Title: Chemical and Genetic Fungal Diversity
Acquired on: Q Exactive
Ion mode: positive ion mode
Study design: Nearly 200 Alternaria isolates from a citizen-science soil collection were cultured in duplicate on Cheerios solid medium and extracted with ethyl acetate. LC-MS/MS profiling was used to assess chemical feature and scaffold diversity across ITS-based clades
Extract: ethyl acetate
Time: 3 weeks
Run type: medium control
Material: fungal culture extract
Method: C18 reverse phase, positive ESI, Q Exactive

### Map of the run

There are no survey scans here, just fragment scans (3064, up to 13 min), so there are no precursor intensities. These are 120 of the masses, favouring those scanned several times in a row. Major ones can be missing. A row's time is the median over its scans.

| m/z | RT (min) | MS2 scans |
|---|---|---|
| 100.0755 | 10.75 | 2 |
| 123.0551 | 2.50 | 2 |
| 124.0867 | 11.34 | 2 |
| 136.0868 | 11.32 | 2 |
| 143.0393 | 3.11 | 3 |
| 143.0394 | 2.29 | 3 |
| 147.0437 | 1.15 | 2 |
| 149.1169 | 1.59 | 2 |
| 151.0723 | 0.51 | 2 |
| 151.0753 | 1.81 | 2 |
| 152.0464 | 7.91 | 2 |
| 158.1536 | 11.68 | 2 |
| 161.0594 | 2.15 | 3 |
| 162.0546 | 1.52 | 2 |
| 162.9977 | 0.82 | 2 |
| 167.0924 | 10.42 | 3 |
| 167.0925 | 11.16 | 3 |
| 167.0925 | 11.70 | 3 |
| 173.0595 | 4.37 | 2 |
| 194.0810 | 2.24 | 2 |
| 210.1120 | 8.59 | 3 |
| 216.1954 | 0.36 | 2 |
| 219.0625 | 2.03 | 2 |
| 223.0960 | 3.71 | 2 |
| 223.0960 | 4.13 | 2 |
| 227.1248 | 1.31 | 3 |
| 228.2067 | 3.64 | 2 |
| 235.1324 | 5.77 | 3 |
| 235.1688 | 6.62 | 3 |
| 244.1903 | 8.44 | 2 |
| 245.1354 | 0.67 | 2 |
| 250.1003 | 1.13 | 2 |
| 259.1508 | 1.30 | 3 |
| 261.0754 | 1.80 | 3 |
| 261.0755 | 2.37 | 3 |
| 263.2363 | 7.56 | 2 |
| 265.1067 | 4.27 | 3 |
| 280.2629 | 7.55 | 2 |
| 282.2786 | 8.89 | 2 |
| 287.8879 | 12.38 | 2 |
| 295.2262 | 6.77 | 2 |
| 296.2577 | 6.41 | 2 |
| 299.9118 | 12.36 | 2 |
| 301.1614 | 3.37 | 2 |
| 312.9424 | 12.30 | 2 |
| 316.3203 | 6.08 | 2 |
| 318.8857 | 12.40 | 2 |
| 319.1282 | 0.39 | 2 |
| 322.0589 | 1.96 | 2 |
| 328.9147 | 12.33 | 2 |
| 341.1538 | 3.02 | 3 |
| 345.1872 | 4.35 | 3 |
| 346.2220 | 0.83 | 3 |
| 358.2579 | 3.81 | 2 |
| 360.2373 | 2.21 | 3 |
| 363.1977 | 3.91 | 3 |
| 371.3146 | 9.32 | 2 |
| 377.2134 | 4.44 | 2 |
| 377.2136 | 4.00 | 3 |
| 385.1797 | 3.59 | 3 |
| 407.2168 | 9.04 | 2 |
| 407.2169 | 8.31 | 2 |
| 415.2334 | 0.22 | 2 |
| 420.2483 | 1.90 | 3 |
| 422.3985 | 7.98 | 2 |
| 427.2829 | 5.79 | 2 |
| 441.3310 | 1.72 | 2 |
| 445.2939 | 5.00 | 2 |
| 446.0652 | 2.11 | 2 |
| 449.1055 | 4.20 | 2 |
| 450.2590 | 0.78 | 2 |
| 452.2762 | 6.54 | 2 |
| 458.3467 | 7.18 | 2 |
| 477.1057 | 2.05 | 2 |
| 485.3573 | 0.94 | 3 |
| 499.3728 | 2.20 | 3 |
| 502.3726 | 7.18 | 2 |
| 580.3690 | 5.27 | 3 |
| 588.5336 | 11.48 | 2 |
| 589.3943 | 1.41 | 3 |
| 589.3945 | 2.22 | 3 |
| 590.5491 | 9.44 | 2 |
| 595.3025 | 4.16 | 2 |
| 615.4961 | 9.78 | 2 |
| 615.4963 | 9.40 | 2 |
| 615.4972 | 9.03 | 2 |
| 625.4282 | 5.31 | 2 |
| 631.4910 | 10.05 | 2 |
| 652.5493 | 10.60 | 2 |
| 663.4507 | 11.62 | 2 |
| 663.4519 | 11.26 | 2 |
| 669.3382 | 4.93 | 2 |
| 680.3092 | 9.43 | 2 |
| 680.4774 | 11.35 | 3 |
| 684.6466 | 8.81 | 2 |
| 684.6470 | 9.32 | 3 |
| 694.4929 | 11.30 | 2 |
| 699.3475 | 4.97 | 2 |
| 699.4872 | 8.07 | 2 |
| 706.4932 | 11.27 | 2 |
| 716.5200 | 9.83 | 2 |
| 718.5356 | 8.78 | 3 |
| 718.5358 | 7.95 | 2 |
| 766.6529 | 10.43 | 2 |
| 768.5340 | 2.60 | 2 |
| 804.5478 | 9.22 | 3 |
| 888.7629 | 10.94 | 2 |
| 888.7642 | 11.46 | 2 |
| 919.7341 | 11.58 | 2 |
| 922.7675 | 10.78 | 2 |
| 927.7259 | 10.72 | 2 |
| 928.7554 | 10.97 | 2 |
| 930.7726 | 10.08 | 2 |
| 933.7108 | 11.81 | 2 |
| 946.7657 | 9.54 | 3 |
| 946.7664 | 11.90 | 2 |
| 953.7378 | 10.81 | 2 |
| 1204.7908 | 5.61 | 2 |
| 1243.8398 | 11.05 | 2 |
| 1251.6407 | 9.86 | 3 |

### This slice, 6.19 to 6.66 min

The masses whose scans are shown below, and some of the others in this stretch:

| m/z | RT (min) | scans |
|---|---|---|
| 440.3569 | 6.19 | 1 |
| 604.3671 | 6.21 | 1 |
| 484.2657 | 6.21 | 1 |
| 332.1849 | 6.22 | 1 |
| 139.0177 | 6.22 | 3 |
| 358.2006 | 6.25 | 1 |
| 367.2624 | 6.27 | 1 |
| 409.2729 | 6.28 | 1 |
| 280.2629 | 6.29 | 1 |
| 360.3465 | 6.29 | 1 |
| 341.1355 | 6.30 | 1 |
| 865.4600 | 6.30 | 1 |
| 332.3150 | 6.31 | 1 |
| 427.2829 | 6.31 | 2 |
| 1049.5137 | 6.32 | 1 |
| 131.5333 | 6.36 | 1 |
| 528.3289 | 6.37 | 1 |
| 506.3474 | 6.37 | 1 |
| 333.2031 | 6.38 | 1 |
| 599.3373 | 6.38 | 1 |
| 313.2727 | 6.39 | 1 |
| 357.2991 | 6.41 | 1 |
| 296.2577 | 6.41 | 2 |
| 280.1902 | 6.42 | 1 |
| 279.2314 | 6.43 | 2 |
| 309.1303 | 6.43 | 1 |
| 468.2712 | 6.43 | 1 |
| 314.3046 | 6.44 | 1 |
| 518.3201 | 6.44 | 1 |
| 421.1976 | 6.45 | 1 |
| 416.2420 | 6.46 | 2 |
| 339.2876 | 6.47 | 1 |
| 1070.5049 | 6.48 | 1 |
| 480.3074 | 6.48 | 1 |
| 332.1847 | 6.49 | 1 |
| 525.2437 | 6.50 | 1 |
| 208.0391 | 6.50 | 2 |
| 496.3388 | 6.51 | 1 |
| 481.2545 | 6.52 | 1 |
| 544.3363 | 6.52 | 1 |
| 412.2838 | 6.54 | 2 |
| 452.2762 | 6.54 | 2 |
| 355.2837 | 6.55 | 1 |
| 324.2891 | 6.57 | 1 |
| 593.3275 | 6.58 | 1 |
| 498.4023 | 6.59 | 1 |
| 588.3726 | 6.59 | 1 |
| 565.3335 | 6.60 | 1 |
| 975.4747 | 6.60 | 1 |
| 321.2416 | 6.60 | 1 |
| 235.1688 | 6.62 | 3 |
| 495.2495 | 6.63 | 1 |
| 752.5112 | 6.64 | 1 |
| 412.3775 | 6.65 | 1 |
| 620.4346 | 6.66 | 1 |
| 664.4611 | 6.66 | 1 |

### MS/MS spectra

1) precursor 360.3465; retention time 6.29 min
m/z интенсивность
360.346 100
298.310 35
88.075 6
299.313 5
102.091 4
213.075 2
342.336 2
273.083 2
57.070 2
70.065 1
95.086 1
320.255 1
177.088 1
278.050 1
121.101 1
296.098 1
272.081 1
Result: C21H46NO3+; most likely C21H45NO3 as [M+H]+. No structure assigned.
Ranked candidates for C21H45NO3 [M+H]+: CCCCCCCCCCCCCCCN(CCO)CCOCCO (in silico), p=21%; something else, p=79%

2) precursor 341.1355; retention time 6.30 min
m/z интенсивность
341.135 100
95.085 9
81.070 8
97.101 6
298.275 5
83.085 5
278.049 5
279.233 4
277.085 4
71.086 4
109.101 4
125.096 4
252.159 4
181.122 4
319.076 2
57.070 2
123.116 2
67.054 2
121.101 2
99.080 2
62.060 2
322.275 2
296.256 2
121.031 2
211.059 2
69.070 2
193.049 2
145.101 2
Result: Tentative composition C18H22NaO5+.

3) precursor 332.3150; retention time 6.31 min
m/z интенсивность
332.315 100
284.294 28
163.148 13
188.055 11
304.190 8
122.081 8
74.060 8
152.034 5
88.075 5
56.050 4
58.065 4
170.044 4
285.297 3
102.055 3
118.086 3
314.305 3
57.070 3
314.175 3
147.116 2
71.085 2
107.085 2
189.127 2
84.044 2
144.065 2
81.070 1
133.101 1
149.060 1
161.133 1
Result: Mass differences fit H2O to 314.305. Tentative composition C19H42NO3+.

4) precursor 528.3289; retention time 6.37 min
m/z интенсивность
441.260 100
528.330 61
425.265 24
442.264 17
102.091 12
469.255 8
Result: Tentative composition C31H46NO6+. A better scan would help confirm this.

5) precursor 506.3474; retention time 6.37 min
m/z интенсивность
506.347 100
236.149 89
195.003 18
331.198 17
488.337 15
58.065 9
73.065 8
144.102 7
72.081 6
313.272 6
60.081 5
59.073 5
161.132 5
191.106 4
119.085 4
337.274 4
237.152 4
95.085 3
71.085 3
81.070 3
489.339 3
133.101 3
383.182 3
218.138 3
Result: Fragments are those of a lyso-DGTS or lyso-DGTA betaine lipid. Mass fits LDGTS 19:5, C29H47NO6, as [M+H]+.

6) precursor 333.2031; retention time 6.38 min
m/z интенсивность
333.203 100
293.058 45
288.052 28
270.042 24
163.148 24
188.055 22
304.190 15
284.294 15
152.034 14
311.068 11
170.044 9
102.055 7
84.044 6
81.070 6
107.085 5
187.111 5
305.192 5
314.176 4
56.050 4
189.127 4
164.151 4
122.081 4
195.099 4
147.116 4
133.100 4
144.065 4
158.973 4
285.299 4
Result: Tentative composition C18H30NaO4+. A better scan would help confirm this.

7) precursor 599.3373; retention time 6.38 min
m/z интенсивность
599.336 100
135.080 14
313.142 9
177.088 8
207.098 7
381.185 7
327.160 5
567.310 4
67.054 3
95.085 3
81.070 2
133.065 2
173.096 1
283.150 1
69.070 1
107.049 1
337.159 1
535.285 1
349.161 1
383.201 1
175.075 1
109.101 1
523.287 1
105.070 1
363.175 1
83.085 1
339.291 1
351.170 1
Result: Small ions: 135.080 C9H11O+, 95.085 C7H11+, 81.070 C6H9+, 69.070 C5H9+, 67.054 C5H7+. Formula: undetermined. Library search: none.

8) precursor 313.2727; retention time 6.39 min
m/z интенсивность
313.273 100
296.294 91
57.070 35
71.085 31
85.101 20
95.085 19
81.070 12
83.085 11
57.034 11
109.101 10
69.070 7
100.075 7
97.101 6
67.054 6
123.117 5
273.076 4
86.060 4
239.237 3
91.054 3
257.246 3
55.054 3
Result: Assigned product ions: 71.085 C5H11+, 57.070 C4H9+. The ion is C19H37O3+. Likely class: Glycerolipids.

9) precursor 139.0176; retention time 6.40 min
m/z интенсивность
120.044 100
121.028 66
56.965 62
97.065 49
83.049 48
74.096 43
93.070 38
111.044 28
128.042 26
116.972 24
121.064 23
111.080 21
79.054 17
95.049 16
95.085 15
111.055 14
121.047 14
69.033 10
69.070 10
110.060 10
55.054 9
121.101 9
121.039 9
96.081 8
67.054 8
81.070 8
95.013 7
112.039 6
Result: Probably not a sample metabolite as such: calcium adduct ion, CaC4H7N2O+. A better scan would help confirm this.

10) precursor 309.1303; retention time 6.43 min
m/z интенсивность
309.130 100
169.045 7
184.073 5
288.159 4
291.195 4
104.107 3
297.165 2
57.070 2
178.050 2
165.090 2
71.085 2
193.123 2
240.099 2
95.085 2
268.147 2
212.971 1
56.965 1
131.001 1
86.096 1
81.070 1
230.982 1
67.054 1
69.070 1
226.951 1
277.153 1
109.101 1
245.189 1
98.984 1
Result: Small ions: 104.107 C5H14NO+, 95.085 C7H11+, 86.096 C5H12N+, 71.085 C5H11+, 57.070 C4H9+. Formula: undetermined. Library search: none.

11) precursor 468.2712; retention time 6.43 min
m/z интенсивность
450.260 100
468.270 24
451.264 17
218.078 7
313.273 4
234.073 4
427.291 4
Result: Mass differences fit H2O to 450.260. C26H39NNaO5+; most likely C26H39NO5 as [M+Na]+. No structure assigned.

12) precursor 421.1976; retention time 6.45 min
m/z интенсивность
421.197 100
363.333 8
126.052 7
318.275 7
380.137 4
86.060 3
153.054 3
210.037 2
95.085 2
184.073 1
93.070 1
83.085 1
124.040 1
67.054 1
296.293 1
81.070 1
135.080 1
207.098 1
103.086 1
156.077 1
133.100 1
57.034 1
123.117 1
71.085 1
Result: The ion is C24H30NaO5+. This ion alone may not settle the call.

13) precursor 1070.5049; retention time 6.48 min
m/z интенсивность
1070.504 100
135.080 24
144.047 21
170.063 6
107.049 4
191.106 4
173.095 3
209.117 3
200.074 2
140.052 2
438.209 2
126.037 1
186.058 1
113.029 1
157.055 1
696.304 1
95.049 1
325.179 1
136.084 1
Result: Small ions: 135.080 C9H11O+, 107.049 C7H7O+. Formula: undetermined. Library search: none.

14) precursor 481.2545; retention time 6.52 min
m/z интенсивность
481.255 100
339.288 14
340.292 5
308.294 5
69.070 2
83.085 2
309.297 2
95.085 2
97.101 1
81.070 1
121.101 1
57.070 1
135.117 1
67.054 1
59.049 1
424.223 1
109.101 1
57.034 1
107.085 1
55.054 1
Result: The ion is C27H38NaO6+. This ion alone may not settle the call.

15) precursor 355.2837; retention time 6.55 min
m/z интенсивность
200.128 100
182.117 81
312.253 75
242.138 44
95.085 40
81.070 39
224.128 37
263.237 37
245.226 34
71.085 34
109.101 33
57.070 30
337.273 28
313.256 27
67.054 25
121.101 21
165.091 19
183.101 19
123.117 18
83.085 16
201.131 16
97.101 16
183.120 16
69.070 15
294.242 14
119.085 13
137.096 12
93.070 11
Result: Mass differences fit H2O to 337.273. Assigned product ions: 263.237 C18H31O+, 95.085 C7H11+, 81.070 C6H9+. The ion is C21H39O4+.

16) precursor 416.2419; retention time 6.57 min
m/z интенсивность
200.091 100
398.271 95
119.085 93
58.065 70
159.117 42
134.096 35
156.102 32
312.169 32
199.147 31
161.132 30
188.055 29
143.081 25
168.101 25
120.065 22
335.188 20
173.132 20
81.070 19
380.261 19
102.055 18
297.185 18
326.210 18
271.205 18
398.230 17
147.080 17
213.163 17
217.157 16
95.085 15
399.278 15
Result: Mass differences fit C8H13NO5 to 213.163. Peaks explained: 200.091 C9H14NO4+, 119.085 C9H11+. C24H34NO5+; most likely C24H33NO5 as [M+H]+. No structure assigned.

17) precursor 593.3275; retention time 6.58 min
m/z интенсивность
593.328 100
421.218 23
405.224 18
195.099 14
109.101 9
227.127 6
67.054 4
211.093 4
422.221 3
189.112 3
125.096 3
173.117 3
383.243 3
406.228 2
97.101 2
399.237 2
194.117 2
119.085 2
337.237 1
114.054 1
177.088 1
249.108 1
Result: Tentative composition C30H50NaO10+.

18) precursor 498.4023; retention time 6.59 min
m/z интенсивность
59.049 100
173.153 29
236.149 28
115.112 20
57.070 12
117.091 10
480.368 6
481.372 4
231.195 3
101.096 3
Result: Small ions: 173.153 C10H21O2+, 117.091 C6H13O2+, 115.112 C7H15O+, 59.049 C3H7O+, 57.070 C4H9+. Formula: undetermined. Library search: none.

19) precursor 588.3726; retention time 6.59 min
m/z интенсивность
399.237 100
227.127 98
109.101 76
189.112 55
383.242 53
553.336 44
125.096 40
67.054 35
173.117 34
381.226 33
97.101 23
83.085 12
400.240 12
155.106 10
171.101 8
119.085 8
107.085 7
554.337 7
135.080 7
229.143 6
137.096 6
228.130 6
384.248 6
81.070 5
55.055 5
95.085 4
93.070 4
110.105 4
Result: Mass differences fit H2O + NH3 to 553.336. Tentative composition C30H54NO10+.

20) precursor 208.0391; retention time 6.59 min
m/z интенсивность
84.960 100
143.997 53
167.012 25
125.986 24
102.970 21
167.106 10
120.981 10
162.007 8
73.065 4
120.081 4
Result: Probably not a sample metabolite as such: calcium adduct ion, CaC7H10N3O2+. A better scan would help confirm this.

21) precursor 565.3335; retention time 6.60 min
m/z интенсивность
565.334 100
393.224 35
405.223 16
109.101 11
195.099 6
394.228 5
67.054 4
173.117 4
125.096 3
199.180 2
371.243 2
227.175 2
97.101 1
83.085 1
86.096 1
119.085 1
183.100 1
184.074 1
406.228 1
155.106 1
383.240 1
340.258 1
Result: Small ions: 173.117 C9H17O3+, 125.096 C8H13O+, 109.101 C8H13+, 67.054 C5H7+. Formula: undetermined. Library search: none.

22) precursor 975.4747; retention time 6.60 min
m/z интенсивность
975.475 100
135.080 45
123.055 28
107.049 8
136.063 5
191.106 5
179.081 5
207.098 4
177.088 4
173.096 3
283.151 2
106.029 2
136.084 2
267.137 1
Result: Small ions: 135.080 C9H11O+, 123.055 C6H7N2O+, 107.049 C7H7O+. Formula: undetermined. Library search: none.

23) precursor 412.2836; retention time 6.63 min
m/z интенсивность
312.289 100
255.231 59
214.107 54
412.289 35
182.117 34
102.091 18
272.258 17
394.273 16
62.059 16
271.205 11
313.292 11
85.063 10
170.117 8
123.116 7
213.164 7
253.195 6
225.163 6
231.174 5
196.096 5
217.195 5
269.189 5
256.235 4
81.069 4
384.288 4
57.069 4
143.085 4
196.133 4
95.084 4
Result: Mass differences fit H2O to 394.273. Fragments: 255.231 C16H31O2+, 182.117 C10H16NO2+. Tentative composition C26H38NO3+.

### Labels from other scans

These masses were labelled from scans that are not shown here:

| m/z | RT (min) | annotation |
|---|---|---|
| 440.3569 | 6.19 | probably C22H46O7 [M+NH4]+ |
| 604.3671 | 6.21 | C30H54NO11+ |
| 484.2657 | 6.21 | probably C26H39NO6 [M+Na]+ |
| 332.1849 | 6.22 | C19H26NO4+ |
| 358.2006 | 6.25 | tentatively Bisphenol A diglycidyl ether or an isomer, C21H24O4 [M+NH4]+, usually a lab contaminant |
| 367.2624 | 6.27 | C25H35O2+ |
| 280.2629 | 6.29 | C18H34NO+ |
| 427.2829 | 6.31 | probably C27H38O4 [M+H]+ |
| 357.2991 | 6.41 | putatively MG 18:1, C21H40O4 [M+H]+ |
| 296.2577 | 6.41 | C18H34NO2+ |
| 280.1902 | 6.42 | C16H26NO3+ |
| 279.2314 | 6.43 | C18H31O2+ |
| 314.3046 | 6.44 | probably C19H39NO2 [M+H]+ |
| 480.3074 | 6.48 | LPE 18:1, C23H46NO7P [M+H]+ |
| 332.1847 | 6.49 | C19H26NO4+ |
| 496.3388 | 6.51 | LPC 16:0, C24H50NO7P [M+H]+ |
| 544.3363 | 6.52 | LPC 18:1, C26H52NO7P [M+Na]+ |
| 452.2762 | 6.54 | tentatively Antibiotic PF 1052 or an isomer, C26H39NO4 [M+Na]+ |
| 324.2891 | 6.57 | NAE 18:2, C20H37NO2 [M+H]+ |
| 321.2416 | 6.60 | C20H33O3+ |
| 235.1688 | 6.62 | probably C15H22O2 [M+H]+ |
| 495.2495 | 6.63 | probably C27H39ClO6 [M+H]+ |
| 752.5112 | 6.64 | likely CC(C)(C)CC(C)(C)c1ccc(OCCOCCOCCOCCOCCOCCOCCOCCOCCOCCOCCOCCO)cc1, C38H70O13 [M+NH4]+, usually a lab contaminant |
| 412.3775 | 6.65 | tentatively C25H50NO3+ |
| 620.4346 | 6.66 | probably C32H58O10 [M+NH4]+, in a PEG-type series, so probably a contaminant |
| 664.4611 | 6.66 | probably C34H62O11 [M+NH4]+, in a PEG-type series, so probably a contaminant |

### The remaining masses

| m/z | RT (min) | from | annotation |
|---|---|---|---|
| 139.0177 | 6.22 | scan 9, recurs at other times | probably a calcium adduct ion (perhaps background, or a peak's tail) |
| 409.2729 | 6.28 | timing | probably [M+H-H2O]+ of the molecule that gives 427.2829 (C27H38O4) |
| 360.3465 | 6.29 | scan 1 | probably C21H45NO3 [M+H]+ |
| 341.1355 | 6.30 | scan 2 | tentatively C18H22NaO5+ |
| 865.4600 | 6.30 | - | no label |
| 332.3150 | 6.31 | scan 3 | tentatively C19H42NO3+ |
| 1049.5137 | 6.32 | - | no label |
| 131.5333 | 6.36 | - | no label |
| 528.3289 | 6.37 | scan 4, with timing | tentatively C31H46NO6+, though it may just be [M+Na]+ of the molecule that gives 506.3474 (LDGTS 19:5) |
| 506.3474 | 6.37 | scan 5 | LDGTS 19:5, C29H47NO6 [M+H]+ |
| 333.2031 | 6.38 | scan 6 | tentatively C18H30NaO4+ |
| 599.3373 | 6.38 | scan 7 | no label |
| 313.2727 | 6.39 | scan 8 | C19H37O3+ |
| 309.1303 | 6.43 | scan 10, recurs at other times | no label (perhaps background, or a peak's tail) |
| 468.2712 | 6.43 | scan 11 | probably C26H39NO5 [M+Na]+ |
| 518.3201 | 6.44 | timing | probably [M+Na]+ of the molecule that gives 496.3388 (LPC 16:0) |
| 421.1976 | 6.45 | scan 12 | probably C24H30NaO5+ |
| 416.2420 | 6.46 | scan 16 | probably C24H33NO5 [M+H]+ |
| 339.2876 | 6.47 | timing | probably [M+H-H2O]+ of the molecule that gives 357.2991 (putatively MG 18:1) |
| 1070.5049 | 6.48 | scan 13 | no label |
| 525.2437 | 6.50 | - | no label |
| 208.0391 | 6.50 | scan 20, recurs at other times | probably a calcium adduct ion (perhaps background, or a peak's tail) |
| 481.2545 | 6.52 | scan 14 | probably C27H38NaO6+ |
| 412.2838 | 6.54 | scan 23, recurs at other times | tentatively C26H38NO3+ (perhaps background, or a peak's tail) |
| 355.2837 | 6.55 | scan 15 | C21H39O4+ |
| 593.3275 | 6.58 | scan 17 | tentatively C30H50NaO10+ |
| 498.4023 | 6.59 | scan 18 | no label |
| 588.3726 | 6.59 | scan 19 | tentatively C30H54NO10+ |
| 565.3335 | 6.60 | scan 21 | no label |
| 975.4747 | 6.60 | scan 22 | no label |

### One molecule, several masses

- At 6.31 min, 2 masses probably come from one molecule, C27H38O4: 427.2829 [M+H]+ and 409.2729 [M+H-H2O]+.
- At 6.41 min, 2 masses probably come from one molecule, putatively MG 18:1 (C21H40O4): 357.2991 [M+H]+ and 339.2876 [M+H-H2O]+.
- At 6.51 min, 2 masses probably come from one molecule, LPC 16:0 (C24H50NO7P): 496.3388 [M+H]+ and 518.3201 [M+Na]+.